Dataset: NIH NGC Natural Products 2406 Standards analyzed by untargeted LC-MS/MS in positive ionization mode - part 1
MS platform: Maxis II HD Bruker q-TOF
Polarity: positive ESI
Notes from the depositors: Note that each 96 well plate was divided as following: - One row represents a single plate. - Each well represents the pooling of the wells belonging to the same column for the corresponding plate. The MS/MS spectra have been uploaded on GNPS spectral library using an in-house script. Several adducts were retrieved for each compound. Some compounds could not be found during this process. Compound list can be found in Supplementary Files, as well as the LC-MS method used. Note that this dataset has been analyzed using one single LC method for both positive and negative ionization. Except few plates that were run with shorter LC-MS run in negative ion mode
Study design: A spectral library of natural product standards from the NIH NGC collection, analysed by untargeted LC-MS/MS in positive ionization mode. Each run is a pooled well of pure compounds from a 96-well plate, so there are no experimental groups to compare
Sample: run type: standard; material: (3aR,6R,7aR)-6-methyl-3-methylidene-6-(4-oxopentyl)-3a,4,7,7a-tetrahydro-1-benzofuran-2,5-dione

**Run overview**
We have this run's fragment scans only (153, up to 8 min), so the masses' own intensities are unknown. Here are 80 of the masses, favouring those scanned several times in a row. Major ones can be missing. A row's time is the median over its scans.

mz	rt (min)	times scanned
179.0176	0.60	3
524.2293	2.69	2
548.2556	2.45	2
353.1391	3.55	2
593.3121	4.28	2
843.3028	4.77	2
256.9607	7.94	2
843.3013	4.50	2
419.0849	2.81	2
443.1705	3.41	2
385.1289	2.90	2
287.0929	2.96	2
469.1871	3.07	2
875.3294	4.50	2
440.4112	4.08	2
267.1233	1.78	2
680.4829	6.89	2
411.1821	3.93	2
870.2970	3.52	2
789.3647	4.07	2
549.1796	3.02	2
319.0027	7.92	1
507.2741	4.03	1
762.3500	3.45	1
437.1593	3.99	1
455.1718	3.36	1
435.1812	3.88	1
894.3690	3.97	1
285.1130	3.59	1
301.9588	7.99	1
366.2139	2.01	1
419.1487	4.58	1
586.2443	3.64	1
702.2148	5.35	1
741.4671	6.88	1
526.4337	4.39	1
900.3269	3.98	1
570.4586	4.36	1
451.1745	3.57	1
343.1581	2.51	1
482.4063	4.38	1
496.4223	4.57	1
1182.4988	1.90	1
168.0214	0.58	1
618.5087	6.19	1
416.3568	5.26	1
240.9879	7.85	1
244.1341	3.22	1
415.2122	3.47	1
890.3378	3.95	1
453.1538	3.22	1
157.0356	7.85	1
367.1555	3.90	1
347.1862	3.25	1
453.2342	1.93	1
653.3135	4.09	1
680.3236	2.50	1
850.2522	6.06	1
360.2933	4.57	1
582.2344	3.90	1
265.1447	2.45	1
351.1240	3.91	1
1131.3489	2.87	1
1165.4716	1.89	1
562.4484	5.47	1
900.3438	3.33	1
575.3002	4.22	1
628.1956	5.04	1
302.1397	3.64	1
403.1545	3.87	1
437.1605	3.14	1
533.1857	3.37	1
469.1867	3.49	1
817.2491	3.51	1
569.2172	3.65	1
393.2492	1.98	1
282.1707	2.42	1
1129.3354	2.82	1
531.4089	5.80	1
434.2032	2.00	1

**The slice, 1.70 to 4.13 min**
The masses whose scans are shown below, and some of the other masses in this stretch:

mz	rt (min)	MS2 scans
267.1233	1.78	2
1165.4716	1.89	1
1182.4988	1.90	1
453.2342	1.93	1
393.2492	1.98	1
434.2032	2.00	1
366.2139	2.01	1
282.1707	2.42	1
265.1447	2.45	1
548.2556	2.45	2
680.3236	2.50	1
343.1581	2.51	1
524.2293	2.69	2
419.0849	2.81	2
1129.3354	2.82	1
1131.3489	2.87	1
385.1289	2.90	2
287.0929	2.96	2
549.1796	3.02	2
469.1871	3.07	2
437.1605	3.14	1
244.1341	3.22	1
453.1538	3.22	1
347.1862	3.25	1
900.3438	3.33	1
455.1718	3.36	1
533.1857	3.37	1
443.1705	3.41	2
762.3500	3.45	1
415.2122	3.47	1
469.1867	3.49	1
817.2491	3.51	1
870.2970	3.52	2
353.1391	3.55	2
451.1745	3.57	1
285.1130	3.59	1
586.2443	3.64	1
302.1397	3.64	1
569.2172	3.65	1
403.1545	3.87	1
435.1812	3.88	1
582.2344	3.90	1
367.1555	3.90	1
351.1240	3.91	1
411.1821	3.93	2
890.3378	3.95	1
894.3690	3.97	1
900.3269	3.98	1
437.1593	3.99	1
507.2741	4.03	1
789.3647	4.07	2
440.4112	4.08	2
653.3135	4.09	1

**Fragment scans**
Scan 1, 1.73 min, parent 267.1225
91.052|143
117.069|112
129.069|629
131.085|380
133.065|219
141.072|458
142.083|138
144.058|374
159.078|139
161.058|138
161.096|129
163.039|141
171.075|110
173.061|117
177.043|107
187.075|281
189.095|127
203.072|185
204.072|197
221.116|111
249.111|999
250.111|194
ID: Ion formula C14H19O5+; adduct and structure open.
Annotated peaks:
249.111 C14H17O4+
221.116 C13H17O3+
203.072 C12H11O3+
187.075 C12H11O2+
173.061 C11H9O2+
163.039 C9H7O3+
161.096 C11H13O+
161.058 C10H9O2+
141.072 C11H9+
133.065 C9H9O+
131.085 C10H11+
129.069 C10H9+
117.069 C9H9+

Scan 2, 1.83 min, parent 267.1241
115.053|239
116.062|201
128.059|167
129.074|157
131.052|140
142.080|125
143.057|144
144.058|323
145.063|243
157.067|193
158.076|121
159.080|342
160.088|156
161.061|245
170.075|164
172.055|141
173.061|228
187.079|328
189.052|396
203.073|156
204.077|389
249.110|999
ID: C14H19O5+; most likely C14H18O5 as [M+H]+. No structure assigned.
Annotated peaks:
249.110 C14H17O4+
203.073 C12H11O3+
173.061 C11H9O2+
161.061 C10H9O2+
159.080 C11H11O+
145.063 C10H9O+
115.053 C9H7+

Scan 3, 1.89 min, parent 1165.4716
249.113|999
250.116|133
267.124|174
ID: Ion formula C56H77O26+; adduct and structure open. Likely class: Lignan glycosides.
Annotated peaks:
267.124 C14H19O5+
249.113 C14H17O4+

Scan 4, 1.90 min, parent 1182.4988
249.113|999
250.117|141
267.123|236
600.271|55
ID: Ion formula C56H80NO26+; adduct and structure open. This ion alone may not settle the call.
Annotated peaks:
267.123 C14H19O5+
249.113 C14H17O4+

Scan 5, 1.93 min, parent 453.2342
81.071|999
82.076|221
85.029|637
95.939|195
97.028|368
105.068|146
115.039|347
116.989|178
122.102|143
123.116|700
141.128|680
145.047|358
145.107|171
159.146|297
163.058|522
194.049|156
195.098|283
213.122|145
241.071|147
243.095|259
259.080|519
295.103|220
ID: Ion formula C20H37O11+; adduct and structure open.
Annotated peaks:
295.103 C11H19O9+
241.071 C11H13O6+
163.058 C6H11O5+
141.128 C9H17O+
123.116 C9H15+
115.039 C5H7O3+
105.068 C8H9+
97.028 C5H5O2+
85.029 C4H5O2+
81.071 C6H9+

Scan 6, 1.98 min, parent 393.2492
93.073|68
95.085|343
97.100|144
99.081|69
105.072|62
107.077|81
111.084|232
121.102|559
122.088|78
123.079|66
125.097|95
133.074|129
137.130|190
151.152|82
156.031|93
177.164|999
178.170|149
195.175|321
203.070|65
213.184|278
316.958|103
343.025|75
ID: C19H37O8+; most likely C19H36O8 as [M+H]+. No structure assigned.
Possible structures for C19H36O8 [M+H]+ (probability):
CC(O)CCC1C(COC2OC(CO)C(O)C(O)C2O)CC(O)CC1(C)C (23%)
CC(CCC1C(CO)CC(O)CC1(C)C)OC1OC(CO)C(O)C(O)C1O (6%)
CC1CC(O)CC(C)(C)C1CCC(O)COC1OC(CO)C(O)C(O)C1O (6%)
CC1CC(O)CC(C)(C)C1CCC(CO)OC1OC(CO)C(O)C(O)C1O (4%)
CC(O)CCC1C(CO)CC(OC2OC(CO)C(O)C(O)C2O)CC1(C)C (3%)
not listed (58%)
Annotated peaks:
213.184 C13H25O2+
203.070 C12H11O3+
195.175 C13H23O+
177.164 C13H21+
125.097 C8H13O+
123.079 C8H11O+
121.102 C9H13+
105.072 C8H9+
99.081 C6H11O+
97.100 C7H13+
95.085 C7H11+

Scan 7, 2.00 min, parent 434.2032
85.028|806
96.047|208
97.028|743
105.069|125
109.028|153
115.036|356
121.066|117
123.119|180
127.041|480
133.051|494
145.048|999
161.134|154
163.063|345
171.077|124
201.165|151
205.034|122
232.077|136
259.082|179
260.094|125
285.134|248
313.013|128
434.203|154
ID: Ion formula probably C19H32NO10+.
Annotated peaks:
434.203 C19H32NO10+ (precursor)
285.134 C14H21O6+
259.082 C11H15O7+
232.077 C16H10NO+
205.034 C7H9O7+
201.165 C15H21+
161.134 C12H17+
145.048 C6H9O4+
123.119 C9H15+
121.066 C8H9O+
109.028 C6H5O2+
105.069 C8H9+
97.028 C5H5O2+
85.028 C4H5O2+

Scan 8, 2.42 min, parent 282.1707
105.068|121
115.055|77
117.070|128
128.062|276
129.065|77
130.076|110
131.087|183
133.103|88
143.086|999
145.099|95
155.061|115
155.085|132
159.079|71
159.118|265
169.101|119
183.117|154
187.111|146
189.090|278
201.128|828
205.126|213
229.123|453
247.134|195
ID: C15H24NO4+; most likely C15H20O4 as [M+NH4]+. No structure assigned. Likely class: Prenol lipids.
Possible structures for C15H20O4 [M+NH4]+ (probability):
C=C1C(=O)OC2CC(C)(CCCC(C)=O)C(=O)CC12 (10%)
not listed (90%)
Annotated peaks:
247.134 C15H19O3+
229.123 C15H17O2+
201.128 C14H17O+
189.090 C12H13O2+
187.111 C13H15O+
183.117 C14H15+
169.101 C13H13+
159.118 C12H15+
155.085 C12H11+
143.086 C11H11+
131.087 C10H11+
117.070 C9H9+
115.055 C9H7+
105.068 C8H9+

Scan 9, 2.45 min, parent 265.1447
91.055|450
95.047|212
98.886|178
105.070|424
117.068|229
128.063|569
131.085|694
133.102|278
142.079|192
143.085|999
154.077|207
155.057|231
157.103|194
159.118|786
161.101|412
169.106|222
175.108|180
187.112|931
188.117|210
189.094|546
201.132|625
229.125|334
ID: Appears at about the same time as scan 8, and together they fit one molecule, C15H20O4, as [M+NH4]+ there and [M+H]+ here. The ion is then C15H21O4+.
Possible structures for C15H20O4 [M+H]+ (probability):
C=C1C(=O)OC2CC(C)(CCCC(C)=O)C(=O)CC12 (14%)
not listed (86%)
Annotated peaks:
229.125 C15H17O2+
187.112 C13H15O+
159.118 C12H15+
157.103 C12H13+
143.085 C11H11+
133.102 C10H13+
131.085 C10H11+
117.068 C9H9+
105.070 C8H9+
91.055 C7H7+

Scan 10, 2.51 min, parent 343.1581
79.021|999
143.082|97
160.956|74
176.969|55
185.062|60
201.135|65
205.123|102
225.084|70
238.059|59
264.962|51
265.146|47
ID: Ion formula probably C20H23O5+. This scan alone may not settle the call. Some main peaks are unassigned, so the spectrum may be mixed.

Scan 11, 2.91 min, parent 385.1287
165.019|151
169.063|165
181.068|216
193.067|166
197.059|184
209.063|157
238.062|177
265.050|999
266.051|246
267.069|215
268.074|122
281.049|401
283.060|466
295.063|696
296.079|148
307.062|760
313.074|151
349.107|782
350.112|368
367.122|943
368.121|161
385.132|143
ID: C21H21O7+; most likely C21H20O7 as [M+H]+. No structure assigned.
Annotated peaks:
385.132 C21H21O7+ (precursor)
349.107 C21H17O5+
313.074 C17H13O6+
307.062 C18H11O5+
295.063 C17H11O5+
283.060 C16H11O5+
265.050 C16H9O4+
197.059 C13H9O2+
193.067 C14H9O+
169.063 C12H9O+
165.019 C8H5O4+

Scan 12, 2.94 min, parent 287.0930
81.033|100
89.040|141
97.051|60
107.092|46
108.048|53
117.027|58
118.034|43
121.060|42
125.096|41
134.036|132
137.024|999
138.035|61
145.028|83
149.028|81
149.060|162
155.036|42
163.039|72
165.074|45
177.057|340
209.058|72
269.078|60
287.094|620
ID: [M+H]+ of C16H14O5; a weak lead is Homobutein, COc1cc(C=CC(=O)c2ccc(O)cc2O)ccc1O or something close to it. Likely class: Linear 1,3-diarylpropanoids.
Possible structures for C16H14O5 [M+H]+ (probability):
Homobutein, COc1cc(C=CC(=O)c2ccc(O)cc2O)ccc1O (20%)
COc1cc(C=CC(=O)c2cc(O)ccc2O)ccc1O (7%)
COc1cc(O)ccc1C=CC(=O)c1ccc(O)cc1O (6%)
3,2',4'-Trihydroxy-4-methoxychalcone, COc1ccc(C=CC(=O)c2ccc(O)cc2O)cc1O (6%)
not listed (61%)
Annotated peaks:
287.094 C16H15O5+ (precursor)
269.078 C16H13O4+
209.058 C14H9O2+
163.039 C9H7O3+
149.060 C9H9O2+
145.028 C9H5O2+
137.024 C7H5O3+
89.040 C7H5+
81.033 C5H5O+

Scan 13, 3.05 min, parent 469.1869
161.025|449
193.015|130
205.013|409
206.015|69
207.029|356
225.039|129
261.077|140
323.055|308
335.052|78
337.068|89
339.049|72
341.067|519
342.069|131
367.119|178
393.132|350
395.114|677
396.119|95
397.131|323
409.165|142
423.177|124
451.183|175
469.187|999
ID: Ion formula probably C26H29O8+.
Possible structures for C26H28O8 [M+H]+ (probability):
C=C(C)C(O)Cc1c(O)c(CC=C(C)C)c2oc(-c3ccc(O)c(O)c3)c(OC)c(=O)c2c1O (7%)
COc1c(O)c2c(c(-c3coc4cc(O)cc(O)c4c3=O)c1CC=C(C)C)CC(C(C)(C)O)O2 (6%)
not listed (87%)
Annotated peaks:
469.187 C26H29O8+ (precursor)
423.177 C25H27O6+
409.165 C24H25O6+
397.131 C22H21O7+
395.114 C22H19O7+
393.132 C23H21O6+
367.119 C21H19O6+
341.067 C18H13O7+
339.049 C18H11O7+
337.068 C19H13O6+
323.055 C18H11O6+
261.077 C14H13O5+
225.039 C10H9O6+
207.029 C10H7O5+
193.015 C9H5O5+
161.025 C9H5O3+

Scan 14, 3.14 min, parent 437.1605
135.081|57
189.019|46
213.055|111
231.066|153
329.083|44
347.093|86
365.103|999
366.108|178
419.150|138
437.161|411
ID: C25H25O7+; most likely C25H24O7 as [M+H]+. No structure assigned. Likely class: Isoflavonoids.
Annotated peaks:
437.161 C25H25O7+ (precursor)
419.150 C25H23O6+
365.103 C21H17O6+
347.093 C21H15O5+
231.066 C13H11O4+
213.055 C13H9O3+
135.081 C9H11O+

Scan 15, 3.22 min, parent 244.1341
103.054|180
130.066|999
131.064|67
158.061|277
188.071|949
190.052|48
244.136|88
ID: C15H18NO2+; most likely C15H17NO2 as [M+H]+. No structure assigned. Likely class: Quinolines and derivatives.
Possible structures for C15H17NO2 [M+H]+ (probability):
Atanine, COc1c(CC=C(C)C)c(=O)[nH]c2ccccc12 (46%)
2-methoxy-3-(3-methylbut-2-enyl)-1H-quinolin-4-one, COc1[nH]c2ccccc2c(=O)c1CC=C(C)C (4%)
not listed (50%)
Annotated peaks:
244.136 C15H18NO2+ (precursor)
188.071 C11H10NO2+
158.061 C10H8NO+
130.066 C9H8N+
103.054 C8H7+

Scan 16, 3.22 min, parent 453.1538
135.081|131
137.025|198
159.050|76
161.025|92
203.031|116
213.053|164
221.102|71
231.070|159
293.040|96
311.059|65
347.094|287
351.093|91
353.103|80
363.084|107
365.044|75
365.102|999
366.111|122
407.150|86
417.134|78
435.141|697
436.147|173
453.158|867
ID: Ion formula probably C25H25O8+.
Annotated peaks:
453.158 C25H25O8+ (precursor)
435.141 C25H23O7+
417.134 C25H21O6+
407.150 C24H23O6+
365.102 C21H17O6+
363.084 C21H15O6+
353.103 C20H17O6+
347.094 C21H15O5+
311.059 C17H11O6+
221.102 C9H17O6+
213.053 C13H9O3+
161.025 C9H5O3+
137.025 C7H5O3+
135.081 C9H11O+

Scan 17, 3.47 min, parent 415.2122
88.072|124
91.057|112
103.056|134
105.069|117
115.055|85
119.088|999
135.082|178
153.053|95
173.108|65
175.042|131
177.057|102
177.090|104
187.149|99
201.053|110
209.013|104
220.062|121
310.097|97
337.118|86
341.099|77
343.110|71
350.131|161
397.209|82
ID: Ion formula C24H31O6+; adduct and structure open. Some main peaks are unassigned, so the spectrum may be mixed.

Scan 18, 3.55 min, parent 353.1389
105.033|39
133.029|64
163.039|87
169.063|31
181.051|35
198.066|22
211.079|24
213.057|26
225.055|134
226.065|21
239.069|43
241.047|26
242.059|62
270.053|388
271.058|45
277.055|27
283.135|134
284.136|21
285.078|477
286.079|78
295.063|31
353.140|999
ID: Ion formula probably C21H21O5+.
Annotated peaks:
353.140 C21H21O5+ (precursor)
295.063 C17H11O5+
285.078 C16H13O5+
283.135 C18H19O3+
241.047 C14H9O4+
239.069 C15H11O3+
225.055 C14H9O3+
213.057 C13H9O3+
181.051 C9H9O4+
163.039 C9H7O3+
133.029 C8H5O2+
105.033 C7H5O+

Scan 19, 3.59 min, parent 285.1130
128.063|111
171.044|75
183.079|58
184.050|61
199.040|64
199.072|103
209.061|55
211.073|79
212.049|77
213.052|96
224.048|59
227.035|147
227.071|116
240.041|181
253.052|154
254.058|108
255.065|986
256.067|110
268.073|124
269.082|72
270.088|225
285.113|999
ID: C17H17O4+; most likely C17H16O4 as [M+H]+. No structure assigned. Likely class: Coumarins and derivatives.
Possible structures for C17H16O4 [M+H]+ (probability):
4-methoxy-9-(2-methylbut-3-en-2-yl)furo[3,2-g]chromen-7-one, C=CC(C)(C)c1c2occc2c(OC)c2ccc(=O)oc12 (10%)
Benahorin, C=CC(C)(C)c1c2ccoc2c(OC)c2oc(=O)ccc12 (7%)
not listed (83%)
Annotated peaks:
285.113 C17H17O4+ (precursor)
269.082 C16H13O4+
255.065 C15H11O4+
227.071 C14H11O3+
227.035 C13H7O4+
213.052 C13H9O3+
211.073 C14H11O2+
209.061 C14H9O2+
199.040 C12H7O3+
183.079 C13H11O+
171.044 C11H7O2+

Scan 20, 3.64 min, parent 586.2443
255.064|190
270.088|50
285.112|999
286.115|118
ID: Comes out with scan 19, and the two masses fit one molecule, C17H16O4, as [M+H]+ there and [2M+NH4]+ here. The ion is then C34H36NO8+.
Annotated peaks:
285.112 C17H17O4+
255.064 C15H11O4+

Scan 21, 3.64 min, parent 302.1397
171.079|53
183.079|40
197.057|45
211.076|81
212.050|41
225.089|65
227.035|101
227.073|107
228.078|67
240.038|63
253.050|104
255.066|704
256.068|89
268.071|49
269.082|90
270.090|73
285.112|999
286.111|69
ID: Elutes with scan 19, and the two masses fit one molecule, C17H16O4, as [M+H]+ there and [M+NH4]+ here. The ion is then C17H20NO4+.

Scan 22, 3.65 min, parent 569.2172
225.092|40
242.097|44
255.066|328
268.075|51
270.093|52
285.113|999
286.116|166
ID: Appears at about the same time as scan 19, and together they fit one molecule, C17H16O4, as [M+H]+ there and [2M+H]+ here. So this ion is probably C34H33O8+.
Annotated peaks:
285.113 C17H17O4+
255.066 C15H11O4+
225.092 C15H13O2+

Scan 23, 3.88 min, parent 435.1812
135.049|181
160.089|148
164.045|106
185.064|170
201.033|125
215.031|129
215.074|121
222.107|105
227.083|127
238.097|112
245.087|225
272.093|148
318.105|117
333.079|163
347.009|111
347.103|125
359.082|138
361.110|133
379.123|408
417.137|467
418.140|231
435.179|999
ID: Ion formula probably C26H27O6+.

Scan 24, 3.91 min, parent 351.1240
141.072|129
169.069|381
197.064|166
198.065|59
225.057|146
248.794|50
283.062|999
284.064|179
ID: C21H19O5+; most likely C21H18O5 as [M+H]+. No structure assigned.
Possible structures for C21H18O5 [M+H]+ (probability):
Maximaisoflavone B, CC(C)=CCOc1ccc2c(=O)c(-c3ccc4c(c3)OCO4)coc2c1 (24%)
CC(C)=CCOc1ccc(-c2coc3c4c(ccc3c2=O)OCO4)cc1 (19%)
CC(C)=CCOc1ccc2c(c1)OC(=Cc1ccc3c(c1)OCO3)C2=O (10%)
CC(C)=CCOc1ccc2cc(-c3ccc4c(c3)OCO4)c(=O)oc2c1 (7%)
not listed (40%)
Annotated peaks:
283.062 C16H11O5+
225.057 C14H9O3+

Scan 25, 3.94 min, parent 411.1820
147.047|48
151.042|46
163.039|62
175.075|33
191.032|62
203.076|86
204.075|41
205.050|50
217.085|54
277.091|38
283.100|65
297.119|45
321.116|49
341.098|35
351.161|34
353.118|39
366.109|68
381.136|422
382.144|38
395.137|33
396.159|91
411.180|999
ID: Ion formula probably C24H27O6+.
Annotated peaks:
411.180 C24H27O6+ (precursor)
381.136 C22H21O6+
351.161 C22H23O4+
341.098 C19H17O6+
321.116 C20H17O4+
217.085 C13H13O3+
205.050 C11H9O4+
191.032 C10H7O4+
175.075 C11H11O2+
163.039 C9H7O3+

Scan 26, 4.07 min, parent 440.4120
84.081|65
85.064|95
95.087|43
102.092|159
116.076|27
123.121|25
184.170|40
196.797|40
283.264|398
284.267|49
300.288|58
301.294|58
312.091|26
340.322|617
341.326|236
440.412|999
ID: C27H54NO3+; most likely C27H53NO3 as [M+H]+. No structure assigned.
Possible structures for C27H53NO3 [M+H]+ (probability):
CCCCCCCCCCCCCCCC(=O)OCCN1C(C)(C)CC(O)CC1(C)C (in silico) (20%)
not listed (80%)
Annotated peaks:
440.412 C27H54NO3+ (precursor)
340.322 C21H42NO2+
300.288 C18H38NO2+
283.264 C18H35O2+
184.170 C11H22NO+
102.092 C5H12NO+
85.064 C5H9O+
84.081 C5H10N+

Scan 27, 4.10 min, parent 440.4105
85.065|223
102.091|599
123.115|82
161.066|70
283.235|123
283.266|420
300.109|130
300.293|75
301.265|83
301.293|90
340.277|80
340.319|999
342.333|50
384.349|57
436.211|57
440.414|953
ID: C27H54NO3+; most likely C27H53NO3 as [M+H]+. No structure assigned.
Possible structures for C27H53NO3 [M+H]+ (probability):
CCCCCCCCCCCCCCCC(=O)OCCN1C(C)(C)CC(O)CC1(C)C (in silico) (20%)
not listed (80%)
Annotated peaks:
440.414 C27H54NO3+ (precursor)
384.349 C23H46NO3+
342.333 C21H44NO2+
340.319 C21H42NO2+
300.293 C18H38NO2+
283.266 C18H35O2+
102.091 C5H12NO+
85.065 C5H9O+

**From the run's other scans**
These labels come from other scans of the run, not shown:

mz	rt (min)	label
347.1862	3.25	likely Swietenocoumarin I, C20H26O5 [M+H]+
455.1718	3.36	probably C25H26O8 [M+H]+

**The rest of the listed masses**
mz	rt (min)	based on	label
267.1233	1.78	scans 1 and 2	probably C14H18O5 [M+H]+
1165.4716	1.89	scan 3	C56H77O26+
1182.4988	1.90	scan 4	probably C56H80NO26+
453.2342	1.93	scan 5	C20H37O11+
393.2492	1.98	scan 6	probably C19H36O8 [M+H]+
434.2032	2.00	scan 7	tentatively C19H32NO10+
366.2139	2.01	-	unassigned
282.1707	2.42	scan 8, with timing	probably [M+NH4]+ of the molecule that gives 265.1447 (C15H20O4)
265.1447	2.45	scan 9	probably C15H20O4 [M+H]+
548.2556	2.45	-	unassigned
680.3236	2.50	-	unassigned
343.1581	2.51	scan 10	tentatively C20H23O5+ (the spectrum may be mixed)
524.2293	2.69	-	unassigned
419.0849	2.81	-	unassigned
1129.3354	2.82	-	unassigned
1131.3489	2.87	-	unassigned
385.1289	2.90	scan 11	probably C21H20O7 [M+H]+
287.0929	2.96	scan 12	tentatively Homobutein or an isomer, C16H14O5 [M+H]+
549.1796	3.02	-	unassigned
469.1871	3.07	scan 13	tentatively C26H29O8+
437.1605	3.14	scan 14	probably C25H24O7 [M+H]+
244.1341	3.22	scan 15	probably C15H17NO2 [M+H]+
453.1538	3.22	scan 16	tentatively C25H25O8+
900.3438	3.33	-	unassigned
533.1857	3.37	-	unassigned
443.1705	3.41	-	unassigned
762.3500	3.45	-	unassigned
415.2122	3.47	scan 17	probably C24H31O6+ (the spectrum may be mixed)
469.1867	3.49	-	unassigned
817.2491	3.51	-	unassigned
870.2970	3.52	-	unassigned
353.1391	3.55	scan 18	tentatively C21H21O5+
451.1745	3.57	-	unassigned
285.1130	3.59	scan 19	probably C17H16O4 [M+H]+
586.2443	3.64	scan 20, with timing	probably [2M+NH4]+ of the molecule that gives 285.1130 (C17H16O4)
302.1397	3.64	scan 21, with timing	probably [M+NH4]+ of the molecule that gives 285.1130 (C17H16O4)
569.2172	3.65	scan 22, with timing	probably [2M+H]+ of the molecule that gives 285.1130 (C17H16O4)
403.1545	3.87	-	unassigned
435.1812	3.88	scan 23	tentatively C26H27O6+
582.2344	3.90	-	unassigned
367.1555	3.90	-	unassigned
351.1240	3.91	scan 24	probably C21H18O5 [M+H]+
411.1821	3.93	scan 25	tentatively C24H27O6+
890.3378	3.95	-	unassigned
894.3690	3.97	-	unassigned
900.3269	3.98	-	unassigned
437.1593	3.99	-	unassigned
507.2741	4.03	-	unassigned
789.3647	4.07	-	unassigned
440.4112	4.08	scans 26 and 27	probably C27H53NO3 [M+H]+
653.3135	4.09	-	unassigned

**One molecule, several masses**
- At 2.45 min, 2 masses probably come from one molecule, C15H20O4: 265.1447 [M+H]+ and 282.1707 [M+NH4]+.
- At 3.59 min, 4 masses probably come from one molecule, C17H16O4: 285.1130 [M+H]+, 302.1397 [M+NH4]+, 569.2172 [2M+H]+ and 586.2443 [2M+NH4]+.